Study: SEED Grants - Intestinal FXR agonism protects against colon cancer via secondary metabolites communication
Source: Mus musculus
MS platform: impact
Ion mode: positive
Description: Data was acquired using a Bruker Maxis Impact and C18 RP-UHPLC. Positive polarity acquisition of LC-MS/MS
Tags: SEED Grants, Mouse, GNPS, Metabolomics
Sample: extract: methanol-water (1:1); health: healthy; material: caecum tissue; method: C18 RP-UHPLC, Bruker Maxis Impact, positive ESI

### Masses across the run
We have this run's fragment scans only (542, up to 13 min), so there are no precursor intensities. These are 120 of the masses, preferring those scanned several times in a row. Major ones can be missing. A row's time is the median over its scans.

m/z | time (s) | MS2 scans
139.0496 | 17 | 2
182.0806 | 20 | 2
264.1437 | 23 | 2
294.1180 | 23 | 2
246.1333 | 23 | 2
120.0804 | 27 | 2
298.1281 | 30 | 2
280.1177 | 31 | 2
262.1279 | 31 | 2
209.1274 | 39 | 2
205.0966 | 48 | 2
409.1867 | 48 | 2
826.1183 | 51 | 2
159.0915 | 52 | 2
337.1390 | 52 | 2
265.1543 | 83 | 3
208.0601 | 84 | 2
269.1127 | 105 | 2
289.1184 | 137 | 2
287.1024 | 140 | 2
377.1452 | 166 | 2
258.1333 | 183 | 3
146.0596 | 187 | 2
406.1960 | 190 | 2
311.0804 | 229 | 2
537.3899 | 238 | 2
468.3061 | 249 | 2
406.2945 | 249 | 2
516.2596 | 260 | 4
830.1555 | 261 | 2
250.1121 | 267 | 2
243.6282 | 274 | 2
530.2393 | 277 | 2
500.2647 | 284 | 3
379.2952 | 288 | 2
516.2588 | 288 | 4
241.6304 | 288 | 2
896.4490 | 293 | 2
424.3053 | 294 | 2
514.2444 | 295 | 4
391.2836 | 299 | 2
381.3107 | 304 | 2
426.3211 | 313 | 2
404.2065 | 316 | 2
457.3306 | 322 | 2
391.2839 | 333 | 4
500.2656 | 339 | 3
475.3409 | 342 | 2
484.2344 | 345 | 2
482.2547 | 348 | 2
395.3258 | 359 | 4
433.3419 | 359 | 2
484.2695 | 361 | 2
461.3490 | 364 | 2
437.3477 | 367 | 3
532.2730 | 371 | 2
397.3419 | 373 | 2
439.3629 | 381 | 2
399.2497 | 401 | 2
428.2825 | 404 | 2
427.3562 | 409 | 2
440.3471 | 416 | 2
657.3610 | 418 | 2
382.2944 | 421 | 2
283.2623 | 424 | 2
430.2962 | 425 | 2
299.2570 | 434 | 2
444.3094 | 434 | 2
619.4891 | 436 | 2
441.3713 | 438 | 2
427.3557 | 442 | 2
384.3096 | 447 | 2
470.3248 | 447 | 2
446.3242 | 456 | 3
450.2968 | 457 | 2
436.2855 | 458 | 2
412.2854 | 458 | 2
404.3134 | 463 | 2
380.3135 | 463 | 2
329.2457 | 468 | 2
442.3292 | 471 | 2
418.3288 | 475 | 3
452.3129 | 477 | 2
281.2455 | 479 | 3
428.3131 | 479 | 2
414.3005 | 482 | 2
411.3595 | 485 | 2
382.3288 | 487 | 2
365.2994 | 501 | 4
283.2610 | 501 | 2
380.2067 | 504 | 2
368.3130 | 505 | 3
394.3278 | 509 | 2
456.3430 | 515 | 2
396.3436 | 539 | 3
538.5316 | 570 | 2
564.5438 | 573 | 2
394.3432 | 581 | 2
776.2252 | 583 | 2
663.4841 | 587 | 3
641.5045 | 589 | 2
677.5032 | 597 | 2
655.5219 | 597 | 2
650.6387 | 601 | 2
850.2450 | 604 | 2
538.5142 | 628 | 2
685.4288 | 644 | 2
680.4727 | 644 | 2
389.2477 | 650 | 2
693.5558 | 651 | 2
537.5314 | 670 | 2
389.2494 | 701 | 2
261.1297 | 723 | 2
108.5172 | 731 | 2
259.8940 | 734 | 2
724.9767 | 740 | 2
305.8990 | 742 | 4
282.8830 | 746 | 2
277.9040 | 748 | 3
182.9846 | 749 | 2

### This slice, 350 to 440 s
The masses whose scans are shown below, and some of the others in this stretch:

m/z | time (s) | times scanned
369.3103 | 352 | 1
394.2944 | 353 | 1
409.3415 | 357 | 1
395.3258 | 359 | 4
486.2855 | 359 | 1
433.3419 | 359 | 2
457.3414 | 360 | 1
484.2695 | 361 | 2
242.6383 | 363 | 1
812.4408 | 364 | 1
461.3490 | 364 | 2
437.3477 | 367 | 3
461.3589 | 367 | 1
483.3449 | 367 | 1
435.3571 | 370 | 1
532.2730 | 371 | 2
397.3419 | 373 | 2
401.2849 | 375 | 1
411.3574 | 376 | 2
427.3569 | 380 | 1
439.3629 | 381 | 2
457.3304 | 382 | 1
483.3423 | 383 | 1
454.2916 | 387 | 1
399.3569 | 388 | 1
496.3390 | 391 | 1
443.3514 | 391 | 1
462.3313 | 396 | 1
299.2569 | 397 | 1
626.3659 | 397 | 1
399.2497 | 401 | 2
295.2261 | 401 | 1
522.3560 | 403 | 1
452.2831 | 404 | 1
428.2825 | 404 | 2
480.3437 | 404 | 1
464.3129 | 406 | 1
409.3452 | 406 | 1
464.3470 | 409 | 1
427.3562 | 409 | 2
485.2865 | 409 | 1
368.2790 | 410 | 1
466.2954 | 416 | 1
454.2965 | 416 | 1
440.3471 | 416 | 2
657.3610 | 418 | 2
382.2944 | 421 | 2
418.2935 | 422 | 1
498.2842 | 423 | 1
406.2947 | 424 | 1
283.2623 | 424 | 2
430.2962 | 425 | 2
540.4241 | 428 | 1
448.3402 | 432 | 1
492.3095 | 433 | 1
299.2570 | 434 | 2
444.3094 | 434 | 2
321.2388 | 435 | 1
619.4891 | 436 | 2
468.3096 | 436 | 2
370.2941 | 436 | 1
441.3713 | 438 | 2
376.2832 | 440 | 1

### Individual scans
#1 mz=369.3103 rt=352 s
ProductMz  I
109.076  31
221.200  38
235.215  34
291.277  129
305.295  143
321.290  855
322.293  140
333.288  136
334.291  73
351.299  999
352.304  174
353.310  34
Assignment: C21H41N2O3+; most likely C21H40N2O3 as [M+H]+. No structure assigned.
Annotated peaks:
  291.277: C19H35N2+ (loss of C2H6O3)
  305.295: C20H37N2+ (loss of CH2O2 + H2O)
  321.290: C20H37N2O+ (loss of CH4O2)
  333.288: C21H37N2O+ (loss of 2 H2O)
  351.299: C21H39N2O2+ (loss of H2O)

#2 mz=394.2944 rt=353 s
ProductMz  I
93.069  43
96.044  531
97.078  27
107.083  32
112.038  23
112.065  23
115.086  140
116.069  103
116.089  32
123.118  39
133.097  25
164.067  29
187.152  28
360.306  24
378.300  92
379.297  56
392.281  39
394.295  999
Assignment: Ion formula probably C23H40NO4+. A better scan would help confirm this.
Annotated peaks:
  93.069: C7H9+
  96.044: C5H6NO+
  112.038: C5H6NO2+
  394.295: C23H40NO4+ precursor

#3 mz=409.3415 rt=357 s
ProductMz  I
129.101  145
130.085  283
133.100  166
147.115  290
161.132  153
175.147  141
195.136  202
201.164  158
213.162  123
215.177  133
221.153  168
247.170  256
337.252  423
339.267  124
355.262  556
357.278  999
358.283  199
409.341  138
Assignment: Ion formula probably C24H45N2O3+.

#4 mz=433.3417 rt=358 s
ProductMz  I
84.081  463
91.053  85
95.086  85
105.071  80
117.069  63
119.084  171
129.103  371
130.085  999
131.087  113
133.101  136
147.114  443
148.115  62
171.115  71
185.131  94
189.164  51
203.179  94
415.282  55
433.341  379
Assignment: Lipid FA 20:4 amide of lysine (C26H44N2O3, [M+H]+); chains and positions are not fixed.
Annotated peaks:
  84.081: C5H10N+
  91.053: C7H7+
  95.086: C7H11+
  117.069: C9H9+
  119.084: C9H11+
  130.085: C6H12NO2+
  133.101: C10H13+
  171.115: C13H15+
  185.131: C14H17+
  189.164: C14H21+
  203.179: C15H23+
  433.341: C26H45N2O3+ precursor

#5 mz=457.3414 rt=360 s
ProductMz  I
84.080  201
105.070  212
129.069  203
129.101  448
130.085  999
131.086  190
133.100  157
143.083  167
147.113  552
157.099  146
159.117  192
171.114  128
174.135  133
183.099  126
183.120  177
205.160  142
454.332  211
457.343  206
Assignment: Tentatively the lipid FA 22:6 amide of lysine (C28H44N2O3, [M+H]+).
Annotated peaks:
  84.080: C5H10N+
  105.070: C8H9+
  129.069: C10H9+
  129.101: C6H13N2O+
  130.085: C6H12NO2+
  133.100: C10H13+
  147.113: C6H15N2O2+
  157.099: C12H13+
  159.117: C12H15+

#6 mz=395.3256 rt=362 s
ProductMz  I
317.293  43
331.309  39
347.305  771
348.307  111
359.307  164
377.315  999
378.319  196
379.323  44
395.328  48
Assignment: C23H43N2O3+; most likely C23H42N2O3 as [M+H]+. No structure assigned.
Annotated peaks:
  317.293: C21H37N2+ (loss of C2H6O3)
  347.305: C22H39N2O+ (loss of CH4O2)
  359.307: C23H39N2O+ (loss of 2 H2O)
  377.315: C23H41N2O2+ (loss of H2O)
  395.328: C23H43N2O3+ precursor

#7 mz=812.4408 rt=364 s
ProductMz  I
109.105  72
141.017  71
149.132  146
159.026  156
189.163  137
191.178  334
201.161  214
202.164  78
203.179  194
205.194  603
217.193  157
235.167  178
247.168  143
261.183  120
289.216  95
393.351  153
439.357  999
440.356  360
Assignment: Tentatively Betavulgaroside IV, CC1(C)CCC2(C(=O)O)CCC3(C)C(=CCC4C5(C)CCC(OC6OC(C(=O)O)C(O)C(OC(OCC(=O)O)C(O)C(=O)O)C6O)C(C)(C)C5CCC43C)C2C1 or a related isomer (C41H62O15, [M+NH4]+). Class: Prenol lipids.
Candidates for C41H62O15 [M+NH4]+, with the chance of each:
  Betavulgaroside IV, CC1(C)CCC2(C(=O)O)CCC3(C)C(=CCC4C5(C)CCC(OC6OC(C(=O)O)C(O)C(OC(OCC(=O)O)C(O)C(=O)O)C6O)C(C)(C)C5CCC43C)C2C1: 43%
  CC1C(OC2OC(C(=O)O)C(O)C(O)C2OC2OC(C(=O)O)C(O)C(O)C2O)CCC2(C)C1CCC1(C)C2CC=C2C3CC(C)(C(=O)O)CCC3(C)CCC21C: 7%
  none of these: 50%
Annotated peaks:
  141.017: C6H5O4+
  149.132: C11H17+
  189.163: C14H21+
  191.178: C14H23+
  201.161: C15H21+
  203.179: C15H23+
  205.194: C15H25+
  217.193: C16H25+
  235.167: C15H23O2+
  247.168: C16H23O2+
  261.183: C17H25O2+
  289.216: C19H29O2+
  393.351: C29H45+
  439.357: C30H47O2+

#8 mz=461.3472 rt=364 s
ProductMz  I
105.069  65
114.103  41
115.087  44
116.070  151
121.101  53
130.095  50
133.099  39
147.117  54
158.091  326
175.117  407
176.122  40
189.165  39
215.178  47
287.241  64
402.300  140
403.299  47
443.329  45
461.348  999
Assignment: Tentative: FA 20:4 amide of arginine (C26H44N4O3, [M+H]+).
Annotated peaks:
  105.069: C8H9+
  114.103: C5H12N3+
  115.087: C5H11N2O+
  116.070: C5H10NO2+
  121.101: C9H13+
  147.117: C11H15+
  158.091: C6H12N3O2+
  175.117: C6H15N4O2+
  402.300: C25H40NO3+ (loss of CH5N3)
  461.348: C26H45N4O3+ precursor

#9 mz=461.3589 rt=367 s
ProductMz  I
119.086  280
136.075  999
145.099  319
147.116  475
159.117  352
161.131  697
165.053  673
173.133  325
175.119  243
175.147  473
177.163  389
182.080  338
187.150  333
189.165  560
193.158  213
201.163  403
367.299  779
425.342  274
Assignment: By mass alone: 173.133 C13H17+, 161.131 C12H17+, 159.117 C12H15+, 147.116 C11H15+, 119.086 C9H11+. Formula: undetermined. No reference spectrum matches.

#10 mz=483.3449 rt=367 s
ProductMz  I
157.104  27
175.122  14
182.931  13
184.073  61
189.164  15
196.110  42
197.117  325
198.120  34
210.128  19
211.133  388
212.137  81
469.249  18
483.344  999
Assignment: Ion formula probably C29H48NaO4+. A better scan would help confirm this.
Annotated peaks:
  197.117: C11H17O3+
  211.133: C12H19O3+
  483.344: C29H48NaO4+ precursor

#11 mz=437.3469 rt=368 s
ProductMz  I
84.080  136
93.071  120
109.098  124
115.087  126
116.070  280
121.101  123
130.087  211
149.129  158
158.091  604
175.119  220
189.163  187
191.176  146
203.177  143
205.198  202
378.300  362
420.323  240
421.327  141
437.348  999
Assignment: Likely the lipid FA 18:2 amide of arginine (C24H44N4O3, [M+H]+).
Annotated peaks:
  84.080: C5H10N+
  115.087: C5H11N2O+
  116.070: C5H10NO2+
  121.101: C9H13+
  149.129: C6H17N2O2+
  158.091: C6H12N3O2+
  189.163: C14H21+
  191.176: C9H23N2O2+
  203.177: C15H23+
  378.300: C23H40NO3+ (loss of CH5N3)
  420.323: C24H42N3O3+ (loss of NH3)
  437.348: C24H45N4O3+ precursor

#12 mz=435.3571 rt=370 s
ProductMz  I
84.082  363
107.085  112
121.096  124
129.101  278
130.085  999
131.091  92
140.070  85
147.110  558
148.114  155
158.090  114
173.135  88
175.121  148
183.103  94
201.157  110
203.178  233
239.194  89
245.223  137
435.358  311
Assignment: C26H47N2O3+; most likely C26H46N2O3 as [M+H]+. No structure assigned. Class: Carboxylic acids and derivatives.
Annotated peaks:
  107.085: C8H11+
  121.096: C4H13N2O2+
  129.101: C6H13N2O+
  130.085: C6H12NO2+
  140.070: C7H10NO2+
  203.178: C15H23+
  245.223: C13H29N2O2+
  435.358: C26H47N2O3+ precursor

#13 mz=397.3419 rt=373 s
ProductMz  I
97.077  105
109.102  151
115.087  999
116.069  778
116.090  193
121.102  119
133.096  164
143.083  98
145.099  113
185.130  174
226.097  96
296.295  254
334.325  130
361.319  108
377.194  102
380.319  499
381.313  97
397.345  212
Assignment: Likely the lipid FA 18:1 amide of ornithine (C23H44N2O3, [M+H]+). A better scan would help confirm this.
Annotated peaks:
  115.087: C5H11N2O+
  116.069: C5H10NO2+
  133.096: C5H13N2O2+
  296.295: C19H38NO+
  361.319: C23H41N2O+ (loss of 2 H2O)
  397.345: C23H45N2O3+ precursor

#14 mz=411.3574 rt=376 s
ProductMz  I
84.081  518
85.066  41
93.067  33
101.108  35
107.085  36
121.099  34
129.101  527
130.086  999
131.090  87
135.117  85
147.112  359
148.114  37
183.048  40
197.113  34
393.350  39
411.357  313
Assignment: Likely the lipid FA 18:1 amide of lysine (C24H46N2O3, [M+H]+).
Annotated peaks:
  84.081: C5H10N+
  129.101: C6H13N2O+
  130.086: C6H12NO2+
  135.117: C10H15+
  147.112: C6H15N2O2+
  411.357: C24H47N2O3+ precursor

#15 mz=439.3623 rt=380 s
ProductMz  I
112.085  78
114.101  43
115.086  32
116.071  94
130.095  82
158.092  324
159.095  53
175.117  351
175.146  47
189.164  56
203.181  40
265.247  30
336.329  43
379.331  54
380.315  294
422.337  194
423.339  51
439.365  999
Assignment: C24H47N4O3+; most likely C24H46N4O3 as [M+H]+. No structure assigned.
Annotated peaks:
  112.085: C5H10N3+
  114.101: C5H12N3+
  115.086: C5H11N2O+
  116.071: C5H10NO2+
  158.092: C6H12N3O2+
  175.117: C6H15N4O2+
  189.164: C14H21+
  379.331: C23H43N2O2+ (loss of CH4N2O)
  380.315: C23H42NO3+ (loss of CH5N3)
  422.337: C24H44N3O3+ (loss of NH3)
  439.365: C24H47N4O3+ precursor

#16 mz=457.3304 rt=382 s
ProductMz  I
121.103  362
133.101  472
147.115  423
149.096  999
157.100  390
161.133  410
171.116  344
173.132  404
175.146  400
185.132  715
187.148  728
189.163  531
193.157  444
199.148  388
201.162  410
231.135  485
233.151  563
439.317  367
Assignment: C29H45O4+; most likely C29H44O4 as [M+H]+. No structure assigned.
Candidates for C29H44O4 [M+H]+, with the chance of each:
  30-Norhederagenin, C=C1CCC2(C(=O)O)CCC3(C)C(=CCC4C5(C)CCC(O)C(C)(CO)C5CCC43C)C2C1: 11%
  CC(C)=CCCC1=C2C(CC3(C)C2CC(O)C2C4(C)CCC(O)C(C)C4CCC23C)OC1=O: 4%
  none of these: 85%
Annotated peaks:
  133.101: C10H13+
  147.115: C11H15+
  149.096: C10H13O+
  157.100: C12H13+
  171.116: C13H15+
  173.132: C13H17+
  175.146: C13H19+
  185.132: C14H17+
  187.148: C14H19+
  189.163: C14H21+
  193.157: C13H21O+
  199.148: C15H19+
  201.162: C15H21+
  233.151: C15H21O2+
  439.317: C29H43O3+ (loss of H2O)

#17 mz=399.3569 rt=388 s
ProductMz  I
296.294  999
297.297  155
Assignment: [M+H]+ of C23H46N2O3; probably pendecamaine, CCCCCCCCCCCCCCCC(=O)NCCC[N+](C)(C)CC(=O)[O-] or a near isomer. Class: Carboxylic acids and derivatives.
Annotated peaks:
  296.294: C19H38NO+

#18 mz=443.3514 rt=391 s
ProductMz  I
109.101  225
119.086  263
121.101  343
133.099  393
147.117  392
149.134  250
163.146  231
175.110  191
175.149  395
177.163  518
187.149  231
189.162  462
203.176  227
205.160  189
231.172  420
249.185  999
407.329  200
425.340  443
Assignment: C29H47O3+; most likely C29H46O3 as [M+H]+. No structure assigned.
Annotated peaks:
  109.101: C8H13+
  119.086: C9H11+
  121.101: C9H13+
  147.117: C11H15+
  175.110: C12H15O+
  175.149: C13H19+
  177.163: C13H21+
  189.162: C14H21+
  231.172: C16H23O+
  249.185: C16H25O2+
  407.329: C29H43O+ (loss of 2 H2O)
  425.340: C29H45O2+ (loss of H2O)

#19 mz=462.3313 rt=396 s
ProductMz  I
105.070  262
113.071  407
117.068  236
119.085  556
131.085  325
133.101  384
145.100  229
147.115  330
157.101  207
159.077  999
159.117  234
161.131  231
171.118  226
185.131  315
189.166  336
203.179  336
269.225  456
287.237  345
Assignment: C26H44N3O4+; most likely C26H43N3O4 as [M+H]+. No structure assigned. Class: Carboxylic acids and derivatives.
Annotated peaks:
  105.070: C8H9+
  113.071: C5H9N2O+
  117.068: C9H9+
  119.085: C9H11+
  131.085: C10H11+
  133.101: C10H13+
  145.100: C11H13+
  147.115: C11H15+
  157.101: C12H13+
  159.077: C6H11N2O3+
  159.117: C12H15+
  161.131: C12H17+
  185.131: C14H17+
  203.179: C15H23+
  269.225: C20H29+
  287.237: C20H31O+

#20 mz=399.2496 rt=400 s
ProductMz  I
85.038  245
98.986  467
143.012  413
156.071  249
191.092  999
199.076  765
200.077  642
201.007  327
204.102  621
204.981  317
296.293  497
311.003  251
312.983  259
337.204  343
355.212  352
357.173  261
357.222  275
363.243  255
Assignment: Ion formula probably C18H40O7P+. A better scan would help confirm this. Much of the strong signal is not assigned to this ion.

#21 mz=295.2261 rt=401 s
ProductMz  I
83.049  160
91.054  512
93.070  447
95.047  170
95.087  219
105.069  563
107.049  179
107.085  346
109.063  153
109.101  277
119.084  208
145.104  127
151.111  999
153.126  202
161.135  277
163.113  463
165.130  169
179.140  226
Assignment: C18H31O3+; most likely C18H30O3 as [M+H]+. No structure assigned.
Annotated peaks:
  83.049: C5H7O+
  91.054: C7H7+
  93.070: C7H9+
  105.069: C8H9+
  107.049: C7H7O+
  107.085: C8H11+
  109.101: C8H13+
  119.084: C9H11+
  151.111: C10H15O+
  153.126: C10H17O+

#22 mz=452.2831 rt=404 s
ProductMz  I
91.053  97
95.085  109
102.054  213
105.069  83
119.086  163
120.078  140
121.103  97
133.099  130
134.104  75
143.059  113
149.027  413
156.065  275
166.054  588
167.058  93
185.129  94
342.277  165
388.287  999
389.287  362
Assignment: C25H42NO4S+; most likely C25H41NO4S as [M+H]+. No structure assigned.

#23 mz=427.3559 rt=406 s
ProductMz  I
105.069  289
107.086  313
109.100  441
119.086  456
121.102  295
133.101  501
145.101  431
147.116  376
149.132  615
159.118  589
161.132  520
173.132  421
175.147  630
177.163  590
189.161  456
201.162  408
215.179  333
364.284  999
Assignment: The ion is C29H47O2+.
Annotated peaks:
  105.069: C8H9+
  107.086: C8H11+
  109.100: C8H13+
  119.086: C9H11+
  133.101: C10H13+
  145.101: C11H13+
  147.116: C11H15+
  149.132: C11H17+
  161.132: C12H17+
  173.132: C13H17+
  175.147: C13H19+
  177.163: C13H21+
  201.162: C15H21+
  215.179: C16H23+

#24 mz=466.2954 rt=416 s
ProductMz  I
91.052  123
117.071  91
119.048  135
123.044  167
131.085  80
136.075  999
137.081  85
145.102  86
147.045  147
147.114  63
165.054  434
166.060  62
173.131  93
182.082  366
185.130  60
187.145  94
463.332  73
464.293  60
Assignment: [M+H]+ of C29H39NO4. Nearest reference: FA 20:5 amide of tyrosine; the fit is partial.
Annotated peaks:
  119.048: C8H7O+
  123.044: C7H7O2+
  131.085: C10H11+
  136.075: C8H10NO+
  165.054: C9H9O3+
  173.131: C13H17+
  182.082: C9H12NO3+
  185.130: C14H17+

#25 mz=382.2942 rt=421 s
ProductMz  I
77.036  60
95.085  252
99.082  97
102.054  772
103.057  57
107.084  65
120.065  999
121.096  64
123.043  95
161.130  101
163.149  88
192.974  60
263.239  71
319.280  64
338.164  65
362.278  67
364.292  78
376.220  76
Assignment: The ion is C22H40NO4+.
Annotated peaks:
  95.085: C7H11+
  102.054: C4H8NO2+
  107.084: C8H11+
  120.065: C4H10NO3+
  123.043: C7H7O2+
  163.149: C12H19+

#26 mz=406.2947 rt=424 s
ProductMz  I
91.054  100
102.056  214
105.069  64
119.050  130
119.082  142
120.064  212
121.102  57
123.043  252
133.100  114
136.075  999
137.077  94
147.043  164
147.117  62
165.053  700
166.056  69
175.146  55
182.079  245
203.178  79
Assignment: Formula C24H39NO4, ion [M+H]+. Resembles Tyr-C15:0 (CCCCCCCCCCCCCCC(=O)NC(Cc1ccc(O)cc1)C(=O)O) but not peak for peak; possibly an isomer. Chain, branch and double-bond positions are not determined.
Annotated peaks:
  91.054: C7H7+
  119.050: C8H7O+
  123.043: C7H7O2+
  136.075: C8H10NO+
  147.043: C9H7O2+
  165.053: C9H9O3+
  182.079: C9H12NO3+

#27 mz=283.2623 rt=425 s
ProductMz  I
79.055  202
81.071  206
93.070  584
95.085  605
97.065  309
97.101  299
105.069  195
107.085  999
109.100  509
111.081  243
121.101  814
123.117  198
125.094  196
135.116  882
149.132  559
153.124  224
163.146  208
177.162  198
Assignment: C18H35O2+; most likely C18H34O2 as [M+H]+. No structure assigned.
Annotated peaks:
  81.071: C6H9+
  93.070: C7H9+
  95.085: C7H11+
  97.065: C6H9O+
  97.101: C7H13+
  105.069: C8H9+
  107.085: C8H11+
  109.100: C8H13+
  111.081: C7H11O+
  121.101: C9H13+
  123.117: C9H15+
  135.116: C10H15+
  149.132: C11H17+

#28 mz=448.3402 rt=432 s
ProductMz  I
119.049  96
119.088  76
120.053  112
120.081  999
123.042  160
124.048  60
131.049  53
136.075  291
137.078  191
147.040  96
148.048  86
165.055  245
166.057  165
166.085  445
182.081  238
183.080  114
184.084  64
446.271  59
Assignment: The ion is C27H46NO4+. Class: Carboxylic acids and derivatives.
Annotated peaks:
  119.049: C8H7O+
  120.081: C8H10N+
  131.049: C9H7O+
  136.075: C8H10NO+
  166.085: C9H12NO2+
  182.081: C9H12NO3+
  183.080: C13H11O+

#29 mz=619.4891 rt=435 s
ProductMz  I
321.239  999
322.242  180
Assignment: Ion formula probably C36H68NaO6+.

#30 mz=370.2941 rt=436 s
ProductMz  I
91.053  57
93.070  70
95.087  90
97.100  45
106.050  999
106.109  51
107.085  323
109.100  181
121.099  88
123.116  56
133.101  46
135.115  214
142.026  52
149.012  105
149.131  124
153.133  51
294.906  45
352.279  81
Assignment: The ion is C21H40NO4+.
Annotated peaks:
  91.053: C7H7+
  93.070: C7H9+
  97.100: C7H13+
  106.050: C3H8NO3+
  107.085: C8H11+
  109.100: C8H13+
  123.116: C9H15+
  133.101: C10H13+
  135.115: C10H15+
  149.131: C11H17+

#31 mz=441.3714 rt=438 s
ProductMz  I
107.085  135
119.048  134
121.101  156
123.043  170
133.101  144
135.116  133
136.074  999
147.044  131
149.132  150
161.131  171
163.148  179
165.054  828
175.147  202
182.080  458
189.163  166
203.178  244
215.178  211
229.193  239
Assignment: [M+H]+ of C30H48O2; best candidate, uncertain: Soyaspongenol C, CC1(C)C=CC2(C)CCC3(C)C(=CCC4C5(C)CCC(O)C(C)(CO)C5CCC43C)C2C1.
Candidates for C30H48O2 [M+H]+, with the chance of each:
  Soyaspongenol C, CC1(C)C=CC2(C)CCC3(C)C(=CCC4C5(C)CCC(O)C(C)(CO)C5CCC43C)C2C1: 53%
  betulone, C=C(C)C1CCC2(CO)CCC3(C)C(CCC4C5(C)CCC(=O)C(C)(C)C5CCC43C)C12: 5%
  none of these: 42%
Annotated peaks:
  107.085: C8H11+
  119.048: C8H7O+
  121.101: C9H13+
  123.043: C7H7O2+
  133.101: C10H13+
  135.116: C10H15+
  147.044: C9H7O2+
  149.132: C11H17+
  161.131: C12H17+
  163.148: C12H19+
  175.147: C13H19+
  189.163: C14H21+
  203.178: C15H23+
  215.178: C16H23+
  229.193: C17H25+

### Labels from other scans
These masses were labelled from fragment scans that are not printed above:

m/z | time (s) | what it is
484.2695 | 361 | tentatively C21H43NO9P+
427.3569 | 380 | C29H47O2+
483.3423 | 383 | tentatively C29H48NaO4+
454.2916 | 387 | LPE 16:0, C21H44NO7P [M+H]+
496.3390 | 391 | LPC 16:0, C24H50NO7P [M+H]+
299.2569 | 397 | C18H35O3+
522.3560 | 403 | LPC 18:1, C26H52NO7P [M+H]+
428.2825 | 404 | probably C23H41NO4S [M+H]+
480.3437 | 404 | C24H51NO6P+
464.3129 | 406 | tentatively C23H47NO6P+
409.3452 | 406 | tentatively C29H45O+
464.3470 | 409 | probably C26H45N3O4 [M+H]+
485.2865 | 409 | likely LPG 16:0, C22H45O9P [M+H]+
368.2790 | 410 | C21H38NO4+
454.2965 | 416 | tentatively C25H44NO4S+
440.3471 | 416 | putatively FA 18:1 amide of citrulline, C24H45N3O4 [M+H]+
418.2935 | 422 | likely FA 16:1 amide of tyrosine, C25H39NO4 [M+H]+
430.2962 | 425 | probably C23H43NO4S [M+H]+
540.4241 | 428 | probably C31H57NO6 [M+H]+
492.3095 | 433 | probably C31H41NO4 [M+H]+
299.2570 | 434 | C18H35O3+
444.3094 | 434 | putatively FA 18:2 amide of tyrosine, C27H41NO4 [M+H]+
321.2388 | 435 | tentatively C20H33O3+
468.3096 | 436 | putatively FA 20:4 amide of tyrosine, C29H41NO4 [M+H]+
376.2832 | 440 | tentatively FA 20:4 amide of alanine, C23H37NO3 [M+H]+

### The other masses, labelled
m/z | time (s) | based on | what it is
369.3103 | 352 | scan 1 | probably C21H40N2O3 [M+H]+
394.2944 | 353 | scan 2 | tentatively C23H40NO4+
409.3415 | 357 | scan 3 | tentatively C24H45N2O3+
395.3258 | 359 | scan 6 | probably C23H42N2O3 [M+H]+
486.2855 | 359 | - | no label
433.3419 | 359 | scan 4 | FA 20:4 amide of lysine, C26H44N2O3 [M+H]+
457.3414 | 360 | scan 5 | tentatively FA 22:6 amide of lysine, C28H44N2O3 [M+H]+
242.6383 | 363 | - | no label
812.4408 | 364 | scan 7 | tentatively Betavulgaroside IV or an isomer, C41H62O15 [M+NH4]+
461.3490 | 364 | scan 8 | tentatively FA 20:4 amide of arginine or an isomer, C26H44N4O3 [M+H]+
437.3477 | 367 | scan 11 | likely FA 18:2 amide of arginine, C24H44N4O3 [M+H]+
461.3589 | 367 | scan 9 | no label
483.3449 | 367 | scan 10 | tentatively C29H48NaO4+
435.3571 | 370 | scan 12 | probably C26H46N2O3 [M+H]+
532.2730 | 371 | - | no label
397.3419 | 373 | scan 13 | likely FA 18:1 amide of ornithine, C23H44N2O3 [M+H]+
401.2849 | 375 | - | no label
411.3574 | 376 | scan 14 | likely FA 18:1 amide of lysine, C24H46N2O3 [M+H]+
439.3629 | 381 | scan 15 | probably C24H46N4O3 [M+H]+
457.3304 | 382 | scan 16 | probably C29H44O4 [M+H]+
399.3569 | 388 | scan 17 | likely pendecamaine or an isomer, C23H46N2O3 [M+H]+, usually a lab contaminant
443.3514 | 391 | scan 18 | probably C29H46O3 [M+H]+
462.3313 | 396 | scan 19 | probably C26H43N3O4 [M+H]+
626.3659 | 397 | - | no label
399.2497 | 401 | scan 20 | tentatively C18H40O7P+ (the spectrum may be mixed)
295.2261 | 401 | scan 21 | probably C18H30O3 [M+H]+
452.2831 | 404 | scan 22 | probably C25H41NO4S [M+H]+
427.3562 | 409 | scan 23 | C29H47O2+
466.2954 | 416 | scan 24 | tentatively FA 20:5 amide of tyrosine or an isomer, C29H39NO4 [M+H]+
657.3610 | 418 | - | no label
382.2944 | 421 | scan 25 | C22H40NO4+
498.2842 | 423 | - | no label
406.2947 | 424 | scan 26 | tentatively Tyr-C15:0 or an isomer, C24H39NO4 [M+H]+
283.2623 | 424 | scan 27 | probably C18H34O2 [M+H]+
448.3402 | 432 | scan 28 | C27H46NO4+
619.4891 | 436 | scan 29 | tentatively C36H68NaO6+
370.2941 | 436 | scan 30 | C21H40NO4+
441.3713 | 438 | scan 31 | tentatively Soyaspongenol C, C30H48O2 [M+H]+